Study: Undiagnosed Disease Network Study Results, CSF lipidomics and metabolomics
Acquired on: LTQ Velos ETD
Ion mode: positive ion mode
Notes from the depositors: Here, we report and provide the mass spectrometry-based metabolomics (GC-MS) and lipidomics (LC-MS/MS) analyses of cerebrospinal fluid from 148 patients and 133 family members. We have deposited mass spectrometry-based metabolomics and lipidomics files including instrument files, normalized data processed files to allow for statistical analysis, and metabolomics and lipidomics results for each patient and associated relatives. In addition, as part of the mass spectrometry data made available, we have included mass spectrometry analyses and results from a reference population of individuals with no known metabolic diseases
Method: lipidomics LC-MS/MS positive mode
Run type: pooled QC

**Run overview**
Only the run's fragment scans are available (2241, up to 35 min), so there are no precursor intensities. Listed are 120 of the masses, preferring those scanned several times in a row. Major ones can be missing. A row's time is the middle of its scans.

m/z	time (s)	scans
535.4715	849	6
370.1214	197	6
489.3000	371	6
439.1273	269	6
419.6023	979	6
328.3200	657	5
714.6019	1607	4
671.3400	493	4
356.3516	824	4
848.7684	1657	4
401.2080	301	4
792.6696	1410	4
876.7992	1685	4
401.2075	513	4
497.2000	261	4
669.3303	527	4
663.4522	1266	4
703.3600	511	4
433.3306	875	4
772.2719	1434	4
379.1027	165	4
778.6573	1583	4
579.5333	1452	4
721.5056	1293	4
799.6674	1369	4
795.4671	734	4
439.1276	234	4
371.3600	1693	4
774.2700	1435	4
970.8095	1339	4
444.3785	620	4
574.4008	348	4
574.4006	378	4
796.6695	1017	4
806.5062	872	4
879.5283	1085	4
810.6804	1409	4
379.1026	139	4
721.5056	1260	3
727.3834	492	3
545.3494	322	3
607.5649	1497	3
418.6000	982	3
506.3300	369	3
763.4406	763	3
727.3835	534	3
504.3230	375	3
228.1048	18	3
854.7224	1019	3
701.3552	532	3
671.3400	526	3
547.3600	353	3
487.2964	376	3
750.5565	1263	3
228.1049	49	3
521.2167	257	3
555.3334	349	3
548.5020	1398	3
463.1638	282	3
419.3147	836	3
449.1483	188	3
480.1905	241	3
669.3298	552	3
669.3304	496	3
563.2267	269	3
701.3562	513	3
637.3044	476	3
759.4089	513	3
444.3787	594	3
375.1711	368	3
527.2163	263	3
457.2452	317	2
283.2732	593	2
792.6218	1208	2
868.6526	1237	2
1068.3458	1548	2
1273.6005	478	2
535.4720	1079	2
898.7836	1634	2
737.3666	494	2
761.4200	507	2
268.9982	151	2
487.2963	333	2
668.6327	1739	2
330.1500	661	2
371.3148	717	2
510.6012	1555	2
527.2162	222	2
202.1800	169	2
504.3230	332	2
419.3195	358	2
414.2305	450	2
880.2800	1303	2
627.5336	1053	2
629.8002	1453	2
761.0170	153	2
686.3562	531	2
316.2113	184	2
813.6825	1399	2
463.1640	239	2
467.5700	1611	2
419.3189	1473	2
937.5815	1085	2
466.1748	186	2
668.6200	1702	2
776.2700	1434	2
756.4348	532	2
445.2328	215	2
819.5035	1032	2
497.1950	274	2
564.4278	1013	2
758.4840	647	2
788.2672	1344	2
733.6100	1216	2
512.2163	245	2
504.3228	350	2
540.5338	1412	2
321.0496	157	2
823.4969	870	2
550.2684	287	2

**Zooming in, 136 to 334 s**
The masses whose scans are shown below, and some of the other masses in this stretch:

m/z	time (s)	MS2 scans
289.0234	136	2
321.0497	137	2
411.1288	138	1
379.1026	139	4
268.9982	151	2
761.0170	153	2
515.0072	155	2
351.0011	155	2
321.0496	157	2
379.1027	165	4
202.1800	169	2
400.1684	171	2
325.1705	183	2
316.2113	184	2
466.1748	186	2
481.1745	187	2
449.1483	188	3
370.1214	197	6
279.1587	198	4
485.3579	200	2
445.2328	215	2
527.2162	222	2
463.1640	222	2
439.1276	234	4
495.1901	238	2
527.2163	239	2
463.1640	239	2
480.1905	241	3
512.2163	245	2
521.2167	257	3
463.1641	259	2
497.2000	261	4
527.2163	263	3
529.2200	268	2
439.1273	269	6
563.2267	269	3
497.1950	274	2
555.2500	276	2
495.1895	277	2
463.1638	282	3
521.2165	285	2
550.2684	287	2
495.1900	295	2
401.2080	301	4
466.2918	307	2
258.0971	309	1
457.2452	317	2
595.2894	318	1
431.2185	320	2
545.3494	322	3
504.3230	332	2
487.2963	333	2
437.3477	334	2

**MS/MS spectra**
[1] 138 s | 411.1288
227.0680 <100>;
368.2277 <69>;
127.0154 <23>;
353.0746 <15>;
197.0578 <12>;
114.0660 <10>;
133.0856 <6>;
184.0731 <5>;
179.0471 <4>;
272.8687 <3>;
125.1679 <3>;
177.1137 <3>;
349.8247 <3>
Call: By mass alone: 133.0856 C6H13O3+, 114.0660 C4H8N3O+. Formula: undetermined. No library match.

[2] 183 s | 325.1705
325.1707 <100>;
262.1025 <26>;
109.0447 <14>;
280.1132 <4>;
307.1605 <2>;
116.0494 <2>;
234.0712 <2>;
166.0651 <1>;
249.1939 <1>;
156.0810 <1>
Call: Level 2: Citalopram | C20H21FN2O | [M+H]+ | c1cc(C2(CCCN(C)C)OCc3cc(C#N)ccc32)ccc1F. Belongs to Benzenoids > Benzene and substituted derivatives.
Annotated peaks: 109.0447 = C7H6F+ fluorobenzyl | 116.0494 = C8H6N+ | 166.0651 = C12H8N+ (loss of C8H14FNO) | 262.1025 = C18H13FN+ | 280.1132 = C18H15FNO+ (loss of C2H7N) | 307.1605 = C20H20FN2+ (loss of H2O) | 325.1707 = C20H22FN2O+ (precursor)

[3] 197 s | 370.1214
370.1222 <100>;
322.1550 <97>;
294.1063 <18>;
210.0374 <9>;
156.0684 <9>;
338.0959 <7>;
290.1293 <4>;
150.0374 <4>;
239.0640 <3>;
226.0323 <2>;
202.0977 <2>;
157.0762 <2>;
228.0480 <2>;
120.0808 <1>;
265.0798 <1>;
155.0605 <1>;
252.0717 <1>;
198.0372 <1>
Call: Ion C19H20N3O3S+; neutral C19H19N3O3S, RDBE 12; structure open.
Annotated peaks: 210.0374 = C13H8NS+ (loss of C6H12N2O3) | 290.1293 = C18H16N3O+ (loss of CH4O2S) | 294.1063 = C17H16N3S+ (loss of C2H4O3) | 322.1550 = C19H20N3O2+ (loss of OS) | 338.0959 = C18H16N3O2S+ (loss of CH4O) | 370.1222 = C19H20N3O3S+ (precursor)

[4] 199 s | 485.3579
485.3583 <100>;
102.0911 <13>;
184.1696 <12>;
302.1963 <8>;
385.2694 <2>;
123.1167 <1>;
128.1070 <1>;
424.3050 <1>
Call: C26H49N2O6+; most likely C26H48N2O6 as [M+H]+. No structure assigned. Confidence 0.99. Class: Piperidines.
Candidates for C26H48N2O6 [M+H]+, with the chance of each: CC1(C)CC(OC(=O)CCC(=O)OC2CC(C)(C)N(CCO)C(C)(C)C2)CC(C)(C)N1CCO: 49% | CCON1C(C)(C)CC(OC(=O)CCC(=O)OC2CC(C)(C)N(OCC)C(C)(C)C2)CC1(C)C: 5% | none of these: 46%
Annotated peaks: 102.0911 = C5H12NO+ | 123.1167 = C9H15+ | 128.1070 = C7H14NO+ | 184.1696 = C11H22NO+ | 302.1963 = C15H28NO5+ (loss of C11H21NO) | 385.2694 = C20H37N2O5+ (loss of C6H12O) | 424.3050 = C24H42NO5+ (loss of C2H7NO) | 485.3583 = C26H49N2O6+ (precursor)

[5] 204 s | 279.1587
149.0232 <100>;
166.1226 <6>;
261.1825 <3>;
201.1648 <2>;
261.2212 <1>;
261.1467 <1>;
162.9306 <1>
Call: C16H23O4+; most likely C16H22O4 as [M+H]+. No structure assigned. Confidence 0.99. Class: Benzene and substituted derivatives.
Annotated peaks: 149.0232 = C8H5O3+ (loss of C8H18O)

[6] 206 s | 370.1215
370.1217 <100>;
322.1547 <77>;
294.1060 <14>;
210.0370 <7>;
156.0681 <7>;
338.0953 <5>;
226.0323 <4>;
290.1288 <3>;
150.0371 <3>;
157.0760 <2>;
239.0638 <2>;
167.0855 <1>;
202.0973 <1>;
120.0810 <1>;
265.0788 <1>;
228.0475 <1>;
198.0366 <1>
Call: Formula C19H19N3O3S ([M+H]+), rings plus double bonds: 12. No structure assigned.
Annotated peaks: 210.0370 = C13H8NS+ (loss of C6H12N2O3) | 226.0323 = C13H8NOS+ (loss of C6H12N2O2) | 290.1288 = C18H16N3O+ (loss of CH4O2S) | 294.1060 = C17H16N3S+ (loss of C2H4O3) | 322.1547 = C19H20N3O2+ (loss of OS) | 338.0953 = C18H16N3O2S+ (loss of CH4O) | 370.1217 = C19H20N3O3S+ (precursor)

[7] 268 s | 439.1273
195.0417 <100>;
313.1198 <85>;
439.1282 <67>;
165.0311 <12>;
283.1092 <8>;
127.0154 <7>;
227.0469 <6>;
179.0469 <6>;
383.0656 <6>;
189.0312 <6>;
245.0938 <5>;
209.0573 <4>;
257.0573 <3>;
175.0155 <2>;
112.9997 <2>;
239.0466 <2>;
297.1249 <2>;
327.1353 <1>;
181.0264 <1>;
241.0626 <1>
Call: Candidate ion formulas, none certain: C17H29O9P2+, score 0.57; C22H25NaO6P+, score 0.28. If right, neutral C17H28O9P2, [M+H]+. If C17H29O9P2+: peaks explained: 383.0656 C13H21O9P2+, 313.1198 C15H22O5P+, 283.1092 C14H20O4P+, 245.0938 C11H18O4P+, 227.0469 C10H12O4P+, 209.0573 C7H14O5P+, 195.0417 C6H12O5P+, 189.0312 C7H10O4P+, 179.0469 C6H12O4P+, 165.0311 C5H10O4P+, 127.0154 C2H8O4P+. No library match.

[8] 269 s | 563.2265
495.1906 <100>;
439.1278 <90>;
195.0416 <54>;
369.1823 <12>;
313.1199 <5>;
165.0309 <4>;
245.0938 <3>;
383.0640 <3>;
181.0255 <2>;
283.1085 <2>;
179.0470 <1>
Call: C23H37FN4O9P+ fits the precursor's mass; [M+H]+ of C23H36FN4O9P. Structure not assigned.
Annotated peaks: 439.1278 = C16H25FN2O9P+ (loss of C7H12N2) | 495.1906 = C20H33FN2O9P+ (loss of C3H4N2)

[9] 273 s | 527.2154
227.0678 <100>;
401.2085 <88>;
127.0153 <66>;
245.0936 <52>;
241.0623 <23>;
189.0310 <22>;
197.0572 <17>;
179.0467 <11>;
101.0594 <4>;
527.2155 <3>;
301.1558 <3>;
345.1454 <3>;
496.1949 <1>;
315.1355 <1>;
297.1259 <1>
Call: C22H41O10P2+; most likely C22H40O10P2 as [M+H]+. No structure assigned. Confidence 0.81.
Candidates for C22H40O10P2 [M+H]+, with the chance of each: COP(=O)(OC)OCC(CO)(CO)COP(=O)(OC)Oc1ccc(C(C)(C)C)cc1C(C)(C)C (in silico): 14% | none of these: 86%
Annotated peaks: 101.0594 = C5H9O2+ | 127.0153 = C2H8O4P+ | 179.0467 = C6H12O4P+ | 189.0310 = C7H10O4P+ | 197.0572 = C6H14O5P+ | 227.0678 = C7H16O6P+ | 241.0623 = C11H14O4P+ | 245.0936 = C11H18O4P+ | 401.2085 = C20H34O6P+ (loss of C2H7O4P) | 527.2155 = C22H41O10P2+ (precursor)

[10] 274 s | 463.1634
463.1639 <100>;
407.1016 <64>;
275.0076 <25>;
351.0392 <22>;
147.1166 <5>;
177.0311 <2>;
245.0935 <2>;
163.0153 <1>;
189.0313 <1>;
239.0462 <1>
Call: Losses from the precursor: C4H8 to 407.1016. By mass alone: 147.1166 C11H15+. Candidate ion formulas, none certain: C20H33O8P2+, score 0.42. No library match.

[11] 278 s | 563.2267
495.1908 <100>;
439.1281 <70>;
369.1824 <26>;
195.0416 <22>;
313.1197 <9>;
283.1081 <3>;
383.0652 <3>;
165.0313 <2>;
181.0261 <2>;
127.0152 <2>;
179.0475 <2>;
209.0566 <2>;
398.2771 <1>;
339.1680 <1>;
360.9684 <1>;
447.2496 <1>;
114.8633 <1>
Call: Formula: undetermined. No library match.

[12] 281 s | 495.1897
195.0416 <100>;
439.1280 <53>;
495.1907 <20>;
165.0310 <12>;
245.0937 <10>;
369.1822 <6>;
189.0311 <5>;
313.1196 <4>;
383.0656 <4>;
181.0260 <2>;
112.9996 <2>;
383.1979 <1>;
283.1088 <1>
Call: Losses from the precursor: C4H8 to 439.1280. Candidate ion formulas, none certain: C21H37O9P2+, score 0.88. If right, neutral C21H36O9P2, [M+H]+. If C21H37O9P2+: fragment formulas: 439.1280 C17H29O9P2+, 369.1822 C19H30O5P+, 245.0937 C11H18O4P+, 195.0416 C6H12O5P+, 189.0311 C7H10O4P+, 165.0310 C5H10O4P+. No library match.

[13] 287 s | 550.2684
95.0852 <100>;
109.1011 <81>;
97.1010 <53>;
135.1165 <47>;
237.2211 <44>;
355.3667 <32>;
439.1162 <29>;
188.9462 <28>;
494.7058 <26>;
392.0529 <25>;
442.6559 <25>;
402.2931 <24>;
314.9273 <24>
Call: By mass alone: 135.1165 C10H15+, 109.1011 C8H13+, 97.1010 C7H13+, 95.0852 C7H11+. Formula: undetermined. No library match.

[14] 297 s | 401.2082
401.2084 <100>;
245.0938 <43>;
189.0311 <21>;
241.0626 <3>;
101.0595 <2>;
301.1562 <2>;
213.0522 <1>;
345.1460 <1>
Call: By mass alone: 101.0595 C5H9O2+. Candidate ion formulas, none certain: C20H34O6P+, score 0.36. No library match.

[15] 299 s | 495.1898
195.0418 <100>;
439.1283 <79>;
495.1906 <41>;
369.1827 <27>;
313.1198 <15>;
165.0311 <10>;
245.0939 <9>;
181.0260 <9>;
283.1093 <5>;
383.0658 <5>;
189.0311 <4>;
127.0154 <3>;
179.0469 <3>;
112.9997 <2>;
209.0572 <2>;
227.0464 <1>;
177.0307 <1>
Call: Losses from the precursor: C4H8 to 439.1283. Candidate ion formulas, none certain: C21H37O9P2+, score 0.88. If right, neutral C21H36O9P2, [M+H]+. If C21H37O9P2+: fragments: 439.1283 C17H29O9P2+, 383.0658 C13H21O9P2+, 369.1827 C19H30O5P+, 313.1198 C15H22O5P+, 283.1093 C14H20O4P+, 245.0939 C11H18O4P+, 195.0418 C6H12O5P+, 189.0311 C7H10O4P+, 181.0260 C5H10O5P+, 165.0311 C5H10O4P+. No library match.

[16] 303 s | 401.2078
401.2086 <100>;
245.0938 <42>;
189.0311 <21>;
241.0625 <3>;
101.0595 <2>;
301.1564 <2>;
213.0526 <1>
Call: Candidate ion formulas, none certain: C20H34O6P+, score 0.58; C25H30NaO3+, score 0.08. If C20H34O6P+: assigned product ions: 301.1564 C15H26O4P+, 245.0938 C11H18O4P+, 241.0625 C11H14O4P+, 189.0311 C7H10O4P+, 101.0595 C5H9O2+. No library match.

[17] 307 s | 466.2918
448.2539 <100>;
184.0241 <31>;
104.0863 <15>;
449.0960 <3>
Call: The ion is C22H45NO7P+. A better scan would help confirm this. Much of the strong signal is not assigned to this ion.

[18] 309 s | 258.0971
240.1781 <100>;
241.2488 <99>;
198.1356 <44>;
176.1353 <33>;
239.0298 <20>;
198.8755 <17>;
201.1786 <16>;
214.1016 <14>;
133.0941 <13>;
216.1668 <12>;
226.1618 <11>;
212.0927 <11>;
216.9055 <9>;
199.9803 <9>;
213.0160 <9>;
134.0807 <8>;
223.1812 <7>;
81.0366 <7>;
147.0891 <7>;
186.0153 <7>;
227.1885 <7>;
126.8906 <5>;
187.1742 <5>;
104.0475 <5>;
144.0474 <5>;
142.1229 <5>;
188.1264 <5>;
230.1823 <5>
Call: Losses from the precursor: CH2O2 to 212.0927. By mass alone: 134.0807 C5H12NO3+. Formula: undetermined. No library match.

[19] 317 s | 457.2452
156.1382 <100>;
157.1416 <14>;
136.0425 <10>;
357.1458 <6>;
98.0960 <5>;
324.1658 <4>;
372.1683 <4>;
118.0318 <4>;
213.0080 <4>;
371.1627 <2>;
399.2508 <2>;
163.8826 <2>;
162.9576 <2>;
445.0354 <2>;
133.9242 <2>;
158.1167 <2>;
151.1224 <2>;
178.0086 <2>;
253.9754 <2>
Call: By mass alone: 156.1382 C9H18NO+, 98.0960 C6H12N+. Formula: undetermined. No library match.

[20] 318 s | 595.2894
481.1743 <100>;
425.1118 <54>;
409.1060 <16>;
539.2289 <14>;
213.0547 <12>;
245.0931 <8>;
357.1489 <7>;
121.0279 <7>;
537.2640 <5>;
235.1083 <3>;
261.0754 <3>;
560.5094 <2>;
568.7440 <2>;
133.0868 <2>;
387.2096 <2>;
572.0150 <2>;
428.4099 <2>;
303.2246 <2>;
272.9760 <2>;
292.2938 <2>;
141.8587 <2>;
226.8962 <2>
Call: Losses from the precursor: C4H8 to 539.2289. By mass alone: 121.0279 C7H5O2+. Formula: undetermined. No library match.

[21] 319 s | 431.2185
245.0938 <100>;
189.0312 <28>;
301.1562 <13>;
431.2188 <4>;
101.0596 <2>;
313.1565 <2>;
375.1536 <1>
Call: Candidate ion formulas, none certain: C21H36O7P+, score 0.68; C26H32NaO4+, score 0.17. If C21H36O7P+: assigned product ions: 301.1562 C15H26O4P+, 245.0938 C11H18O4P+, 189.0312 C7H10O4P+. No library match.

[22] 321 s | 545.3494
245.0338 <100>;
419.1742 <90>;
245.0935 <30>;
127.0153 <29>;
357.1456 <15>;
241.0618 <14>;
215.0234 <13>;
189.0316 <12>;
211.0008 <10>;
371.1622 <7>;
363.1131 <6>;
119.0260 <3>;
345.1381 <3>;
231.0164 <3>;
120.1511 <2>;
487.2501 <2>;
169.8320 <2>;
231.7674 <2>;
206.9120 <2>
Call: Ion formula probably C31H50N2O4P+. This ion alone may not settle the call.

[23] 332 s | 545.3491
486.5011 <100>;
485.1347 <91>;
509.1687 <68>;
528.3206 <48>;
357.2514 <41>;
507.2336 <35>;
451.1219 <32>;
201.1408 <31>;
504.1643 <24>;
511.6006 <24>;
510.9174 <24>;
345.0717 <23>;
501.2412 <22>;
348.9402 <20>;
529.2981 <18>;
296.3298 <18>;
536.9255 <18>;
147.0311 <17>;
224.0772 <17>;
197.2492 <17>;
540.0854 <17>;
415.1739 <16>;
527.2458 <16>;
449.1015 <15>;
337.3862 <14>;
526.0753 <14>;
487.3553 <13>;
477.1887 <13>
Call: Ion formula probably C31H50N2O4P+. This ion alone may not settle the call. Much of the strong signal is not assigned to this ion.

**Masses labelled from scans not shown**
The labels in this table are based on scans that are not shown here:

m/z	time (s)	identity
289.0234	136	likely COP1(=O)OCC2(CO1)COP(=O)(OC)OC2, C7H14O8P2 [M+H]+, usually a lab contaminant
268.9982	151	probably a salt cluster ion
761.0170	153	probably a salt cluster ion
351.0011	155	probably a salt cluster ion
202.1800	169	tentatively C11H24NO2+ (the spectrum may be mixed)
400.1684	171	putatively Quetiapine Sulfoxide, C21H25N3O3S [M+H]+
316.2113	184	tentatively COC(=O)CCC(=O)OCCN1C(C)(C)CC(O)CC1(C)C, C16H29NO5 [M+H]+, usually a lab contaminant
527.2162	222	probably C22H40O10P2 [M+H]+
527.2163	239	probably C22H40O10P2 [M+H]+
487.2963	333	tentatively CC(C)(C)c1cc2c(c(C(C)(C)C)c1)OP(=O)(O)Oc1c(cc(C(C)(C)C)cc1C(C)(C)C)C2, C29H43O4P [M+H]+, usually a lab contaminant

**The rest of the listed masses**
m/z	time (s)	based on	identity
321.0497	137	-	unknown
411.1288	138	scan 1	unknown
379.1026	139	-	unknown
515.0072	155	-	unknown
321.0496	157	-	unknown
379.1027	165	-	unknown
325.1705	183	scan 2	putatively Citalopram, C20H21FN2O [M+H]+
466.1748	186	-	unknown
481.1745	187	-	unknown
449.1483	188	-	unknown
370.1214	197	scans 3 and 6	probably C19H19N3O3S [M+H]+
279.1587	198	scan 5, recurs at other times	probably C16H22O4 [M+H]+ (perhaps background, or a peak's tail)
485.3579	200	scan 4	probably C26H48N2O6 [M+H]+
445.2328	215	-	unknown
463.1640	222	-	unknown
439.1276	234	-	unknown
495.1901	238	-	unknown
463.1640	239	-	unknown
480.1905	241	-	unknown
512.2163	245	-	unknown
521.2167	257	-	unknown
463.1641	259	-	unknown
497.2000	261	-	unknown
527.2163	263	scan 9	probably C22H40O10P2 [M+H]+
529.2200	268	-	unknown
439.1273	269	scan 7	unknown
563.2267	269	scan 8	probably C23H36FN4O9P [M+H]+
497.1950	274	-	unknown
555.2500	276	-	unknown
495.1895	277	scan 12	unknown
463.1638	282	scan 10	unknown
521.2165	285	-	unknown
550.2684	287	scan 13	unknown
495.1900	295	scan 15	unknown
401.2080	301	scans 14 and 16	unknown
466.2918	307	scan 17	probably C22H45NO7P+ (the spectrum may be mixed)
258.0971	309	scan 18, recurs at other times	unknown (perhaps background, or a peak's tail)
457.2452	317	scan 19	unknown
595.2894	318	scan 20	unknown
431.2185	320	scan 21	unknown
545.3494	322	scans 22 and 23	tentatively C31H50N2O4P+
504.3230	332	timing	probably [M+NH4]+ of the molecule that gives 487.2963 (C29H43O4P), usually a lab contaminant
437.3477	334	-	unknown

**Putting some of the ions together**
- At 333 s, 2 masses probably come from one molecule, tentatively CC(C)(C)c1cc2c(c(C(C)(C)C)c1)OP(=O)(O)Oc1c(cc(C(C)(C)C)cc1C(C)(C)C)C2 (C29H43O4P), usually a lab contaminant: 487.2963 [M+H]+ and 504.3230 [M+NH4]+.